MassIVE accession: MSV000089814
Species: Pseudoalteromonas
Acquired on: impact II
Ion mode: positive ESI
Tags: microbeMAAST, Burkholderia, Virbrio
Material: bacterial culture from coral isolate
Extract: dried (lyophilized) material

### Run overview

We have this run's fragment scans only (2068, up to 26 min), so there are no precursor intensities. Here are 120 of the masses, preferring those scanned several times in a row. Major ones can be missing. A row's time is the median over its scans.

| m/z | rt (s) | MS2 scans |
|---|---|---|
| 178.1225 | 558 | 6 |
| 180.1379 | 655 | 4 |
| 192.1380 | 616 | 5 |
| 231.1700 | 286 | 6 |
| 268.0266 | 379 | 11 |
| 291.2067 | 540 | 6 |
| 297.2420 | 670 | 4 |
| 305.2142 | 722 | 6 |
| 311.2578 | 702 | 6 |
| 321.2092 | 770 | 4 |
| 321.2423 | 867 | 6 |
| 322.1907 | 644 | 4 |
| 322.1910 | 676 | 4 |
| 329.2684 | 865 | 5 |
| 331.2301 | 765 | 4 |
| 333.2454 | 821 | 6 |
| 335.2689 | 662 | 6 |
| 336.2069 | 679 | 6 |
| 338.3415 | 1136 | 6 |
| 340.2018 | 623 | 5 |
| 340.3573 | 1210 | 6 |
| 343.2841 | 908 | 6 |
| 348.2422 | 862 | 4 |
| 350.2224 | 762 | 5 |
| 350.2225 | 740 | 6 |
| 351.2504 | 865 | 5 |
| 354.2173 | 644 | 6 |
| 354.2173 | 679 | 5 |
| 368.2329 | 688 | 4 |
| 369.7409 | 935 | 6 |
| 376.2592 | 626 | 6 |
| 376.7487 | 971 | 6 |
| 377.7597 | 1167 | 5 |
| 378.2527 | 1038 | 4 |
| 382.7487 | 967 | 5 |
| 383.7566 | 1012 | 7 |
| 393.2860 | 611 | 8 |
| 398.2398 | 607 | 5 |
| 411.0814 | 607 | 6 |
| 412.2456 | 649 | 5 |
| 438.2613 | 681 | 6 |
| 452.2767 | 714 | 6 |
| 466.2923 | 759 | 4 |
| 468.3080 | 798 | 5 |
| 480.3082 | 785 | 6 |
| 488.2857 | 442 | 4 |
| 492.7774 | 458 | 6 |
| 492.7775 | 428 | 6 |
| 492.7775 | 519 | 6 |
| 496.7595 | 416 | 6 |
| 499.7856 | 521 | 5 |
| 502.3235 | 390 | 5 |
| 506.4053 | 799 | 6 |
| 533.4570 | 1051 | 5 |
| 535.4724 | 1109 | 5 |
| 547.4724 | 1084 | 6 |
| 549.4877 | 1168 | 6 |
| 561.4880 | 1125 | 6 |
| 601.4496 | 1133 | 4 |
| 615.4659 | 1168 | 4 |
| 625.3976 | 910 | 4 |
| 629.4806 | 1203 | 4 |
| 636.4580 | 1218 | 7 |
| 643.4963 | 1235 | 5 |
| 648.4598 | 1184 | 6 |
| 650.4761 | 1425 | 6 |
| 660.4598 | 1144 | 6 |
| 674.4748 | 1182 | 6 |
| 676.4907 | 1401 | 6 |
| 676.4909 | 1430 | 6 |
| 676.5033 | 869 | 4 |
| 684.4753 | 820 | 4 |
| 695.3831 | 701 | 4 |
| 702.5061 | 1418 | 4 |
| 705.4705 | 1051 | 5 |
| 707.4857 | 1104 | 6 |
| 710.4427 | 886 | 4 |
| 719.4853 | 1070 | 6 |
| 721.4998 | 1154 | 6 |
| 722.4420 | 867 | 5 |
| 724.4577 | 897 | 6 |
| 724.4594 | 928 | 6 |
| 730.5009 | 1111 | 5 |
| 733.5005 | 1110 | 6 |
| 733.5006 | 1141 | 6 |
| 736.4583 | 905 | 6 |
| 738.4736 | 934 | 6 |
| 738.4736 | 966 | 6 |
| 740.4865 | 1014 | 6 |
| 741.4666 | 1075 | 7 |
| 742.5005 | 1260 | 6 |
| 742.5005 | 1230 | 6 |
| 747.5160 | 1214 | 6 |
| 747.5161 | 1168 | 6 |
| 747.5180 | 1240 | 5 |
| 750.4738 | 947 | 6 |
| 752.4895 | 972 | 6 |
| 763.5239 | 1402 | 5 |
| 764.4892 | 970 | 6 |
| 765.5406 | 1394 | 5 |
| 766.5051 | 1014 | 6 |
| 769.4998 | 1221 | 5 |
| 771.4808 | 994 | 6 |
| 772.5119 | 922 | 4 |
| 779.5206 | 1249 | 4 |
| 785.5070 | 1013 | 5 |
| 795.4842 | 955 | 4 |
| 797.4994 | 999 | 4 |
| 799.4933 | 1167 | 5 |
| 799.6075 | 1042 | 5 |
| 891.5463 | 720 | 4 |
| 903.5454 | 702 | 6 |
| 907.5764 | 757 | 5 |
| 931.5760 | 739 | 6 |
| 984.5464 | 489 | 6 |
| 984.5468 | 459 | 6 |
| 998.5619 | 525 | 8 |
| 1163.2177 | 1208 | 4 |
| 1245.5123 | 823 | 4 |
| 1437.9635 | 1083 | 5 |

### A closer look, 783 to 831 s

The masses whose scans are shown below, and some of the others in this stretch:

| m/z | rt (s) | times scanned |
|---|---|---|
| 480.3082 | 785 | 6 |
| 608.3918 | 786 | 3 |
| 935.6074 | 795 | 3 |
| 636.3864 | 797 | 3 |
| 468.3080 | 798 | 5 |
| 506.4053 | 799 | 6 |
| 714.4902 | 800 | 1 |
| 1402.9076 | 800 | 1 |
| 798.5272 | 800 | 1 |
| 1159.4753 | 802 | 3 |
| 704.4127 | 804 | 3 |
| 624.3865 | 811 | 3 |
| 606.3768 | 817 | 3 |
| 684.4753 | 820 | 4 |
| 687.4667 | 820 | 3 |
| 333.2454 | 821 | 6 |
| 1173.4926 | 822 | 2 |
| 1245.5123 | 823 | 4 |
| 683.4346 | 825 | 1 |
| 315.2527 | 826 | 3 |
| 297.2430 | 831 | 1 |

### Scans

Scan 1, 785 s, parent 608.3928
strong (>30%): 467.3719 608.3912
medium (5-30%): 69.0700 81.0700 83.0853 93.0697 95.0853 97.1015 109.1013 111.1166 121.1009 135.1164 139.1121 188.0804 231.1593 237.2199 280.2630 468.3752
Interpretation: Composition C30H59NO9P+; not identified further. (p = 0.95).
Fragment ions: m/z 69.0700 C5H9+; m/z 81.0700 C6H9+; m/z 83.0853 C6H11+; m/z 93.0697 C7H9+; m/z 95.0853 C7H11+; m/z 97.1015 C7H13+; m/z 109.1013 C8H13+; m/z 111.1166 C8H15+; m/z 121.1009 C9H13+; m/z 135.1164 C10H15+; m/z 139.1121 C9H15O+; m/z 231.1593 C12H23O4+; m/z 280.2630 C18H34NO+; m/z 467.3719 C28H51O5+; m/z 608.3912 C30H59NO9P+ precursor

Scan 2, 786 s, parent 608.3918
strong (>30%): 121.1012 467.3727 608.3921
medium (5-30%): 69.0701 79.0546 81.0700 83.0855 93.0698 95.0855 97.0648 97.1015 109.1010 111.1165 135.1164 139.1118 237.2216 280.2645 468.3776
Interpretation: Composition C30H59NO9P+; not identified further. (p = 0.95).
Fragment ions: m/z 69.0701 C5H9+; m/z 79.0546 C6H7+; m/z 81.0700 C6H9+; m/z 83.0855 C6H11+; m/z 93.0698 C7H9+; m/z 95.0855 C7H11+; m/z 97.0648 C6H9O+; m/z 97.1015 C7H13+; m/z 109.1010 C8H13+; m/z 111.1165 C8H15+; m/z 121.1012 C9H13+; m/z 135.1164 C10H15+; m/z 139.1118 C9H15O+; m/z 237.2216 C16H29O+; m/z 467.3727 C28H51O5+; m/z 608.3921 C30H59NO9P+ precursor

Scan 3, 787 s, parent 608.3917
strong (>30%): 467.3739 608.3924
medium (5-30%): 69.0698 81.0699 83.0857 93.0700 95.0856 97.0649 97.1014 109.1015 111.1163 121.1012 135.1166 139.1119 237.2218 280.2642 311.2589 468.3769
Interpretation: Composition C30H59NO9P+; not identified further. (p = 0.95).
Fragment ions: m/z 69.0698 C5H9+; m/z 81.0699 C6H9+; m/z 83.0857 C6H11+; m/z 93.0700 C7H9+; m/z 95.0856 C7H11+; m/z 97.0649 C6H9O+; m/z 97.1014 C7H13+; m/z 109.1015 C8H13+; m/z 111.1163 C8H15+; m/z 121.1012 C9H13+; m/z 135.1166 C10H15+; m/z 139.1119 C9H15O+; m/z 237.2218 C16H29O+; m/z 280.2642 C18H34NO+; m/z 311.2589 C19H35O3+; m/z 467.3739 C28H51O5+; m/z 608.3924 C30H59NO9P+ precursor

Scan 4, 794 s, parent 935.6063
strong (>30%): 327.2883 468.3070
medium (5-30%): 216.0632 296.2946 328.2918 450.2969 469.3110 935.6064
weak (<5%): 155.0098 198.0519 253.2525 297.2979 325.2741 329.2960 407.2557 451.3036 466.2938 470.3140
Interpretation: Composition C44H93N2O14P2+; not identified further. (p = 0.96).
Fragment ions: m/z 216.0632 C5H15NO6P+; m/z 296.2946 C19H38NO+; m/z 327.2883 C20H39O3+; m/z 407.2557 C20H40O6P+; m/z 450.2969 C22H45NO6P+; m/z 935.6064 C44H93N2O14P2+ precursor

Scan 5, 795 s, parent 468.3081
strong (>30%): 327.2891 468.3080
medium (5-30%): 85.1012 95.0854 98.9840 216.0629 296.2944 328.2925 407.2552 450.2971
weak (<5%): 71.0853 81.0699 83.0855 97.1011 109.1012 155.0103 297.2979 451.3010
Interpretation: LPE 17:0, C22H46NO7P, [M+H]+; lysophosphatidylethanolamine by its class-specific fragments. The spectrum gives chain length, not branching or attachment site.
Fragment ions: m/z 71.0853 C5H11+; m/z 85.1012 C6H13+; m/z 95.0854 C7H11+; m/z 98.9840 H4O4P+; m/z 216.0629 C5H15NO6P+; m/z 296.2944 C19H38NO+; m/z 327.2891 C20H39O3+; m/z 407.2552 C20H40O6P+ (loss of C2H7NO); m/z 450.2971 C22H45NO6P+ (loss of H2O); m/z 468.3080 C22H47NO7P+ precursor

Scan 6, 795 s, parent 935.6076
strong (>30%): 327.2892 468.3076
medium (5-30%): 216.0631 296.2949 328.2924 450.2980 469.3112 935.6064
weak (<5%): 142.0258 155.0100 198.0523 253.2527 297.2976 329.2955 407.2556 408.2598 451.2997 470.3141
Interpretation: Comes out with scan 5, and the two masses fit one molecule, C22H46NO7P, as [M+H]+ there and [2M+H]+ here. So this ion is probably C44H93N2O14P2+.
Fragment ions: m/z 216.0631 C5H15NO6P+; m/z 296.2949 C19H38NO+; m/z 327.2892 C20H39O3+; m/z 407.2556 C20H40O6P+; m/z 450.2980 C22H45NO6P+; m/z 468.3076 C22H47NO7P+; m/z 935.6064 C44H93N2O14P2+ precursor

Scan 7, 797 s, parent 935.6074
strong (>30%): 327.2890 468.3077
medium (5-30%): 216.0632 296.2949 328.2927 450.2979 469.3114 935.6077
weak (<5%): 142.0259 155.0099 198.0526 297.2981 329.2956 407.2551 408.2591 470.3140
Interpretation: Appears at about the same time as scan 5, and together they fit one molecule, C22H46NO7P, as [M+H]+ there and [2M+H]+ here. So this ion is probably C44H93N2O14P2+.
Fragment ions: m/z 216.0632 C5H15NO6P+; m/z 296.2949 C19H38NO+; m/z 327.2890 C20H39O3+; m/z 450.2979 C22H45NO6P+; m/z 468.3077 C22H47NO7P+; m/z 935.6077 C44H93N2O14P2+ precursor

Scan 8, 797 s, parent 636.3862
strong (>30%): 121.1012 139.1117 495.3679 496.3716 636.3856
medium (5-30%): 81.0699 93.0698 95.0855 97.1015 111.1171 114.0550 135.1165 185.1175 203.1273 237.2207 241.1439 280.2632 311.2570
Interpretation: Composition C31H59NO10P+; not identified further. (p = 0.94).
Fragment ions: m/z 81.0699 C6H9+; m/z 93.0698 C7H9+; m/z 95.0855 C7H11+; m/z 97.1015 C7H13+; m/z 111.1171 C8H15+; m/z 114.0550 C5H8NO2+; m/z 121.1012 C9H13+; m/z 135.1165 C10H15+; m/z 139.1117 C9H15O+; m/z 185.1175 C10H17O3+; m/z 203.1273 C10H19O4+; m/z 237.2207 C16H29O+; m/z 241.1439 C13H21O4+; m/z 280.2632 C18H34NO+; m/z 311.2570 C19H35O3+; m/z 495.3679 C29H51O6+; m/z 636.3856 C31H59NO10P+ precursor

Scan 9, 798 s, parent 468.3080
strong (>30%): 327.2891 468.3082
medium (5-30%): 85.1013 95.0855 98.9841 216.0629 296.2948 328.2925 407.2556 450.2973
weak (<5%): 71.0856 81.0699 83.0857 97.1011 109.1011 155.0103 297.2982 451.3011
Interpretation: LPE 17:0, C22H46NO7P, [M+H]+; lysophosphatidylethanolamine by its class-specific fragments.
Fragment ions: m/z 85.1013 C6H13+; m/z 95.0855 C7H11+; m/z 98.9841 H4O4P+; m/z 216.0629 C5H15NO6P+; m/z 296.2948 C19H38NO+; m/z 327.2891 C20H39O3+; m/z 407.2556 C20H40O6P+ (loss of C2H7NO); m/z 450.2973 C22H45NO6P+ (loss of H2O); m/z 468.3082 C22H47NO7P+ precursor

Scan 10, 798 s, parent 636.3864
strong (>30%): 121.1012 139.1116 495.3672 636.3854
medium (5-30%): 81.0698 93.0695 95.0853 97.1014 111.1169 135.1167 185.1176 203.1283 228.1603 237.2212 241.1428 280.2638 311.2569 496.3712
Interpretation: Composition C31H59NO10P+; not identified further. (p = 0.94).
Fragment ions: m/z 81.0698 C6H9+; m/z 93.0695 C7H9+; m/z 95.0853 C7H11+; m/z 97.1014 C7H13+; m/z 111.1169 C8H15+; m/z 121.1012 C9H13+; m/z 135.1167 C10H15+; m/z 139.1116 C9H15O+; m/z 185.1176 C10H17O3+; m/z 203.1283 C10H19O4+; m/z 237.2212 C16H29O+; m/z 241.1428 C13H21O4+; m/z 280.2638 C18H34NO+; m/z 311.2569 C19H35O3+; m/z 495.3672 C29H51O6+; m/z 636.3854 C31H59NO10P+ precursor

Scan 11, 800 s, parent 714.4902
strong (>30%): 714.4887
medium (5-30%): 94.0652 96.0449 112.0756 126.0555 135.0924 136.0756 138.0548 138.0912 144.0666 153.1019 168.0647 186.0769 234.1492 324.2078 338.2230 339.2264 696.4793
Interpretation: Mass differences fit H2O to 696.4793. Fragments with one fitting formula: 153.1019 C8H13N2O+, 138.0912 C8H12NO+, 138.0548 C7H8NO2+, 136.0756 C8H10NO+, 112.0756 C6H10NO+, 96.0449 C5H6NO+, 94.0652 C6H8N+. No formula scored well. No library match.

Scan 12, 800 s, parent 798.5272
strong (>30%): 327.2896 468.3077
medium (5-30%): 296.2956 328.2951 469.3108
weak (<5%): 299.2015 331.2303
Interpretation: Ion C43H77NO10P+, likely [M+H]+ of C43H76NO10P; structure open. (p = 0.72). Class: Glycerophospholipids.
Fragment ions: m/z 296.2956 C19H38NO+; m/z 327.2896 C20H39O3+; m/z 468.3077 C22H47NO7P+

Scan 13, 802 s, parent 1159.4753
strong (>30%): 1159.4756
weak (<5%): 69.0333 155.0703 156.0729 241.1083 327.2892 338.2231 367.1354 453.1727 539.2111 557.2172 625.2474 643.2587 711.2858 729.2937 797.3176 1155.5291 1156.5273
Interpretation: Fragments with one fitting formula: 155.0703 C8H11O3+, 69.0333 C4H5O+. No formula scored well. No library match.

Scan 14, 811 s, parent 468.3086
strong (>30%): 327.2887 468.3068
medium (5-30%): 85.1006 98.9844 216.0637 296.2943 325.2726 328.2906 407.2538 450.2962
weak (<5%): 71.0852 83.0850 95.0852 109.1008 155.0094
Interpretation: Level 3: LPE 17:0 | C22H46NO7P | [M+H]+. The spectrum gives chain length, not branching or attachment site.
Fragment ions: m/z 85.1006 C6H13+; m/z 95.0852 C7H11+; m/z 98.9844 H4O4P+; m/z 109.1008 C8H13+; m/z 155.0094 C3H8O5P+; m/z 216.0637 C5H15NO6P+; m/z 296.2943 C19H38NO+; m/z 325.2726 C20H37O3+; m/z 327.2887 C20H39O3+; m/z 450.2962 C22H45NO6P+ (loss of H2O); m/z 468.3068 C22H47NO7P+ precursor

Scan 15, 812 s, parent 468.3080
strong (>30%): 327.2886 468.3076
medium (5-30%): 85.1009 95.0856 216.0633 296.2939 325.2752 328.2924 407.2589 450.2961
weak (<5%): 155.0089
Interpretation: Level 3: LPE 17:0 | C22H46NO7P | [M+H]+.
Fragment ions: m/z 85.1009 C6H13+; m/z 95.0856 C7H11+; m/z 216.0633 C5H15NO6P+; m/z 296.2939 C19H38NO+; m/z 327.2886 C20H39O3+; m/z 450.2961 C22H45NO6P+ (loss of H2O); m/z 468.3076 C22H47NO7P+ precursor

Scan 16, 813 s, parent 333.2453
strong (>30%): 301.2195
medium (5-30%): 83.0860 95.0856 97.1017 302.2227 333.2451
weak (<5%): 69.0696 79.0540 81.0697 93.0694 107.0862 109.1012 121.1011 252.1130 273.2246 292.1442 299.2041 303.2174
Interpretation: Mass differences fit CH4O to 301.2195. Tentative formulas, best first: C18H37O3S+ 0.82. The first would be C18H36O3S as [M+H]+. Assuming C18H37O3S+: fragments: 301.2195 C17H33O2S+, 97.1017 C7H13+, 95.0856 C7H11+, 83.0860 C6H11+, 69.0696 C5H9+. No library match.

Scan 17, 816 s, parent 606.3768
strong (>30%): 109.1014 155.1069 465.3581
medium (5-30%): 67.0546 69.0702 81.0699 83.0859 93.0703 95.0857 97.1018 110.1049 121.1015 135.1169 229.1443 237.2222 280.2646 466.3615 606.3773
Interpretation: Composition C30H57NO9P+; not identified further. (p = 0.97).
Fragment ions: m/z 67.0546 C5H7+; m/z 69.0702 C5H9+; m/z 81.0699 C6H9+; m/z 83.0859 C6H11+; m/z 93.0703 C7H9+; m/z 95.0857 C7H11+; m/z 97.1018 C7H13+; m/z 109.1014 C8H13+; m/z 121.1015 C9H13+; m/z 135.1169 C10H15+; m/z 155.1069 C9H15O2+; m/z 465.3581 C28H49O5+; m/z 606.3773 C30H57NO9P+ precursor

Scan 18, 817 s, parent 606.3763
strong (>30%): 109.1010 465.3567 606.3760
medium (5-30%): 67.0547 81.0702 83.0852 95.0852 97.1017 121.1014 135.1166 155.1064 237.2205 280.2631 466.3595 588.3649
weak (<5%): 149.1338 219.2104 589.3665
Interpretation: Ion formula probably C30H57NO9P+.
Fragment ions: m/z 67.0547 C5H7+; m/z 81.0702 C6H9+; m/z 83.0852 C6H11+; m/z 95.0852 C7H11+; m/z 97.1017 C7H13+; m/z 109.1010 C8H13+; m/z 121.1014 C9H13+; m/z 135.1166 C10H15+; m/z 155.1064 C9H15O2+; m/z 219.2104 C16H27+; m/z 237.2205 C16H29O+; m/z 280.2631 C18H34NO+; m/z 465.3567 C28H49O5+; m/z 588.3649 C30H55NO8P+ (loss of H2O); m/z 606.3760 C30H57NO9P+ precursor

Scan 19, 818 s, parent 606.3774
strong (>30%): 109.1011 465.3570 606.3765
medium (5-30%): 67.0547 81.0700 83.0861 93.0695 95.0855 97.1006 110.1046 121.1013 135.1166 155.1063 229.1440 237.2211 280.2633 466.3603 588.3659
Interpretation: Ion formula probably C30H57NO9P+.
Fragment ions: m/z 67.0547 C5H7+; m/z 81.0700 C6H9+; m/z 83.0861 C6H11+; m/z 93.0695 C7H9+; m/z 95.0855 C7H11+; m/z 97.1006 C7H13+; m/z 109.1011 C8H13+; m/z 121.1013 C9H13+; m/z 135.1166 C10H15+; m/z 155.1063 C9H15O2+; m/z 229.1440 C12H21O4+; m/z 237.2211 C16H29O+; m/z 280.2633 C18H34NO+; m/z 465.3570 C28H49O5+; m/z 588.3659 C30H55NO8P+ (loss of H2O); m/z 606.3765 C30H57NO9P+ precursor

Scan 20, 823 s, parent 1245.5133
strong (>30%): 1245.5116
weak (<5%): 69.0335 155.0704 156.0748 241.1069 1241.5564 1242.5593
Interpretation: Fragments with one fitting formula: 155.0704 C8H11O3+, 69.0335 C4H5O+. No formula scored well. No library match.

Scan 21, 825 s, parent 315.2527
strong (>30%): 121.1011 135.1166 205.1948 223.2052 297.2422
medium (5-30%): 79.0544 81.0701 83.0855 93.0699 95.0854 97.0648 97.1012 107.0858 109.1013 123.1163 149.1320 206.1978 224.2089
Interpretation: Ion C18H35O4+, likely [M+H]+ of C18H34O4; structure open. (p = 0.98).
Fragment ions: m/z 79.0544 C6H7+; m/z 81.0701 C6H9+; m/z 83.0855 C6H11+; m/z 93.0699 C7H9+; m/z 95.0854 C7H11+; m/z 97.0648 C6H9O+; m/z 97.1012 C7H13+; m/z 107.0858 C8H11+; m/z 109.1013 C8H13+; m/z 121.1011 C9H13+; m/z 123.1163 C9H15+; m/z 135.1166 C10H15+; m/z 149.1320 C11H17+; m/z 205.1948 C15H25+; m/z 223.2052 C15H27O+ (loss of C3H8O3); m/z 297.2422 C18H33O3+ (loss of H2O)

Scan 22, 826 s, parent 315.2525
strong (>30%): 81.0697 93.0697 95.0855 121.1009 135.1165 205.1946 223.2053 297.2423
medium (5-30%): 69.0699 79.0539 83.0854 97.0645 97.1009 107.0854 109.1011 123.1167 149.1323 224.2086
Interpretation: Ion C18H35O4+, likely [M+H]+ of C18H34O4; structure open. (p = 0.98).
Fragment ions: m/z 69.0699 C5H9+; m/z 79.0539 C6H7+; m/z 81.0697 C6H9+; m/z 83.0854 C6H11+; m/z 93.0697 C7H9+; m/z 95.0855 C7H11+; m/z 97.0645 C6H9O+; m/z 97.1009 C7H13+; m/z 107.0854 C8H11+; m/z 109.1011 C8H13+; m/z 121.1009 C9H13+; m/z 123.1167 C9H15+; m/z 135.1165 C10H15+; m/z 149.1323 C11H17+; m/z 205.1946 C15H25+; m/z 223.2053 C15H27O+ (loss of C3H8O3); m/z 297.2423 C18H33O3+ (loss of H2O)

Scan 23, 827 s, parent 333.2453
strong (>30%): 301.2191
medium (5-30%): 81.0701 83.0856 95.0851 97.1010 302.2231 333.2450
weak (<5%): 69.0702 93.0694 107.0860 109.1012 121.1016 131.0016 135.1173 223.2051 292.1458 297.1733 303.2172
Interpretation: Mass differences fit CH4O to 301.2191. Tentative formulas, best first: C18H37O3S+ 0.69. The first would be C18H36O3S as [M+H]+. Assuming C18H37O3S+: fragments: 301.2191 C17H33O2S+, 223.2051 C15H27O+, 121.1016 C9H13+, 97.1010 C7H13+, 95.0851 C7H11+, 83.0856 C6H11+, 81.0701 C6H9+, 69.0702 C5H9+. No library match.

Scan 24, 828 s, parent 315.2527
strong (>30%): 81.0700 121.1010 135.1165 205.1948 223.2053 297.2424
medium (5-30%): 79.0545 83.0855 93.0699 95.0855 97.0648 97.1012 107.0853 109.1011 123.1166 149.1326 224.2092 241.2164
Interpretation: Ion C18H35O4+, likely [M+H]+ of C18H34O4; structure open. (p = 0.98).
Fragment ions: m/z 79.0545 C6H7+; m/z 81.0700 C6H9+; m/z 83.0855 C6H11+; m/z 93.0699 C7H9+; m/z 95.0855 C7H11+; m/z 97.0648 C6H9O+; m/z 97.1012 C7H13+; m/z 107.0853 C8H11+; m/z 109.1011 C8H13+; m/z 121.1010 C9H13+; m/z 123.1166 C9H15+; m/z 135.1165 C10H15+; m/z 149.1326 C11H17+; m/z 205.1948 C15H25+; m/z 223.2053 C15H27O+ (loss of C3H8O3); m/z 241.2164 C15H29O2+ (loss of C3H6O2); m/z 297.2424 C18H33O3+ (loss of H2O)

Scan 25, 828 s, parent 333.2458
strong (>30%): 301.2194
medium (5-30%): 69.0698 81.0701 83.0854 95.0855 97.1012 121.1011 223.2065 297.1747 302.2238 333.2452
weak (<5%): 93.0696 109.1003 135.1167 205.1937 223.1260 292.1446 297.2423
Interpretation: Mass differences fit CH4O to 301.2194. Fragments with one fitting formula: 121.1011 C9H13+, 97.1012 C7H13+, 95.0855 C7H11+, 83.0854 C6H11+, 81.0701 C6H9+, 69.0698 C5H9+. Tentative formulas, best first: C18H37O3S+ 0.25. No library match.

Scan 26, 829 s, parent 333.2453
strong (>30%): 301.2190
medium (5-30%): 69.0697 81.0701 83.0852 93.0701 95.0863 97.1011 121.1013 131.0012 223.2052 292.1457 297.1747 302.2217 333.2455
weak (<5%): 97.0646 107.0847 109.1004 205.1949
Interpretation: Mass differences fit CH4O to 301.2190. Tentative formulas, best first: C18H37O3S+ 0.56. The first would be C18H36O3S as [M+H]+. Assuming C18H37O3S+: peaks explained: 301.2190 C17H33O2S+, 223.2052 C15H27O+, 205.1949 C15H25+, 121.1013 C9H13+, 109.1004 C8H13+, 107.0847 C8H11+, 97.1011 C7H13+, 97.0646 C6H9O+, 95.0863 C7H11+, 93.0701 C7H9+, 83.0852 C6H11+, 81.0701 C6H9+, 69.0697 C5H9+. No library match.

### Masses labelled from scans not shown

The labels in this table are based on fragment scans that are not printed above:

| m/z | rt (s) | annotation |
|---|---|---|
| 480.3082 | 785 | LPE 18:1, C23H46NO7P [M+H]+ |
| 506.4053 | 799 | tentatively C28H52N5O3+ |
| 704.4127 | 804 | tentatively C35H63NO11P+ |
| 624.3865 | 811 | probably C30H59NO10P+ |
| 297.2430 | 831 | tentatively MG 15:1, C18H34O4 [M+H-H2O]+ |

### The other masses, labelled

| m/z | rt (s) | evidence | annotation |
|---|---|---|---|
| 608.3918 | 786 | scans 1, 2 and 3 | C30H59NO9P+ |
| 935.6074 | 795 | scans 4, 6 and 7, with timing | probably [2M+H]+ of the molecule that gives 468.3080 (LPE 17:0) |
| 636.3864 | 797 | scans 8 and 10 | C31H59NO10P+ |
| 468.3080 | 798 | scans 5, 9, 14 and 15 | LPE 17:0, C22H46NO7P [M+H]+ |
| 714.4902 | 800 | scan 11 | unlabelled |
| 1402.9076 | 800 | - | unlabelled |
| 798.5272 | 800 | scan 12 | probably C43H76NO10P [M+H]+ |
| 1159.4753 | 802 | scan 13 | unlabelled |
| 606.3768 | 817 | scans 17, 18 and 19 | C30H57NO9P+ |
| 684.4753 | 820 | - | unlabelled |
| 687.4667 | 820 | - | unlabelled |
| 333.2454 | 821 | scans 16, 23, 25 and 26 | unlabelled |
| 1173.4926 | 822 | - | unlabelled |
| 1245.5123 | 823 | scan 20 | unlabelled |
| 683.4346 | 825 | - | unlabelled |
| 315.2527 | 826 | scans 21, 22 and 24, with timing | probably [M+H]+ of the molecule that gives 297.2430 (tentatively MG 15:1) |

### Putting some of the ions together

- At 798 s, 2 masses probably come from one molecule, LPE 17:0 (C22H46NO7P): 468.3080 [M+H]+ and 935.6074 [2M+H]+.
- At 831 s, 2 masses probably come from one molecule, tentatively MG 15:1 (C18H34O4): 297.2430 [M+H-H2O]+ and 315.2527 [M+H]+.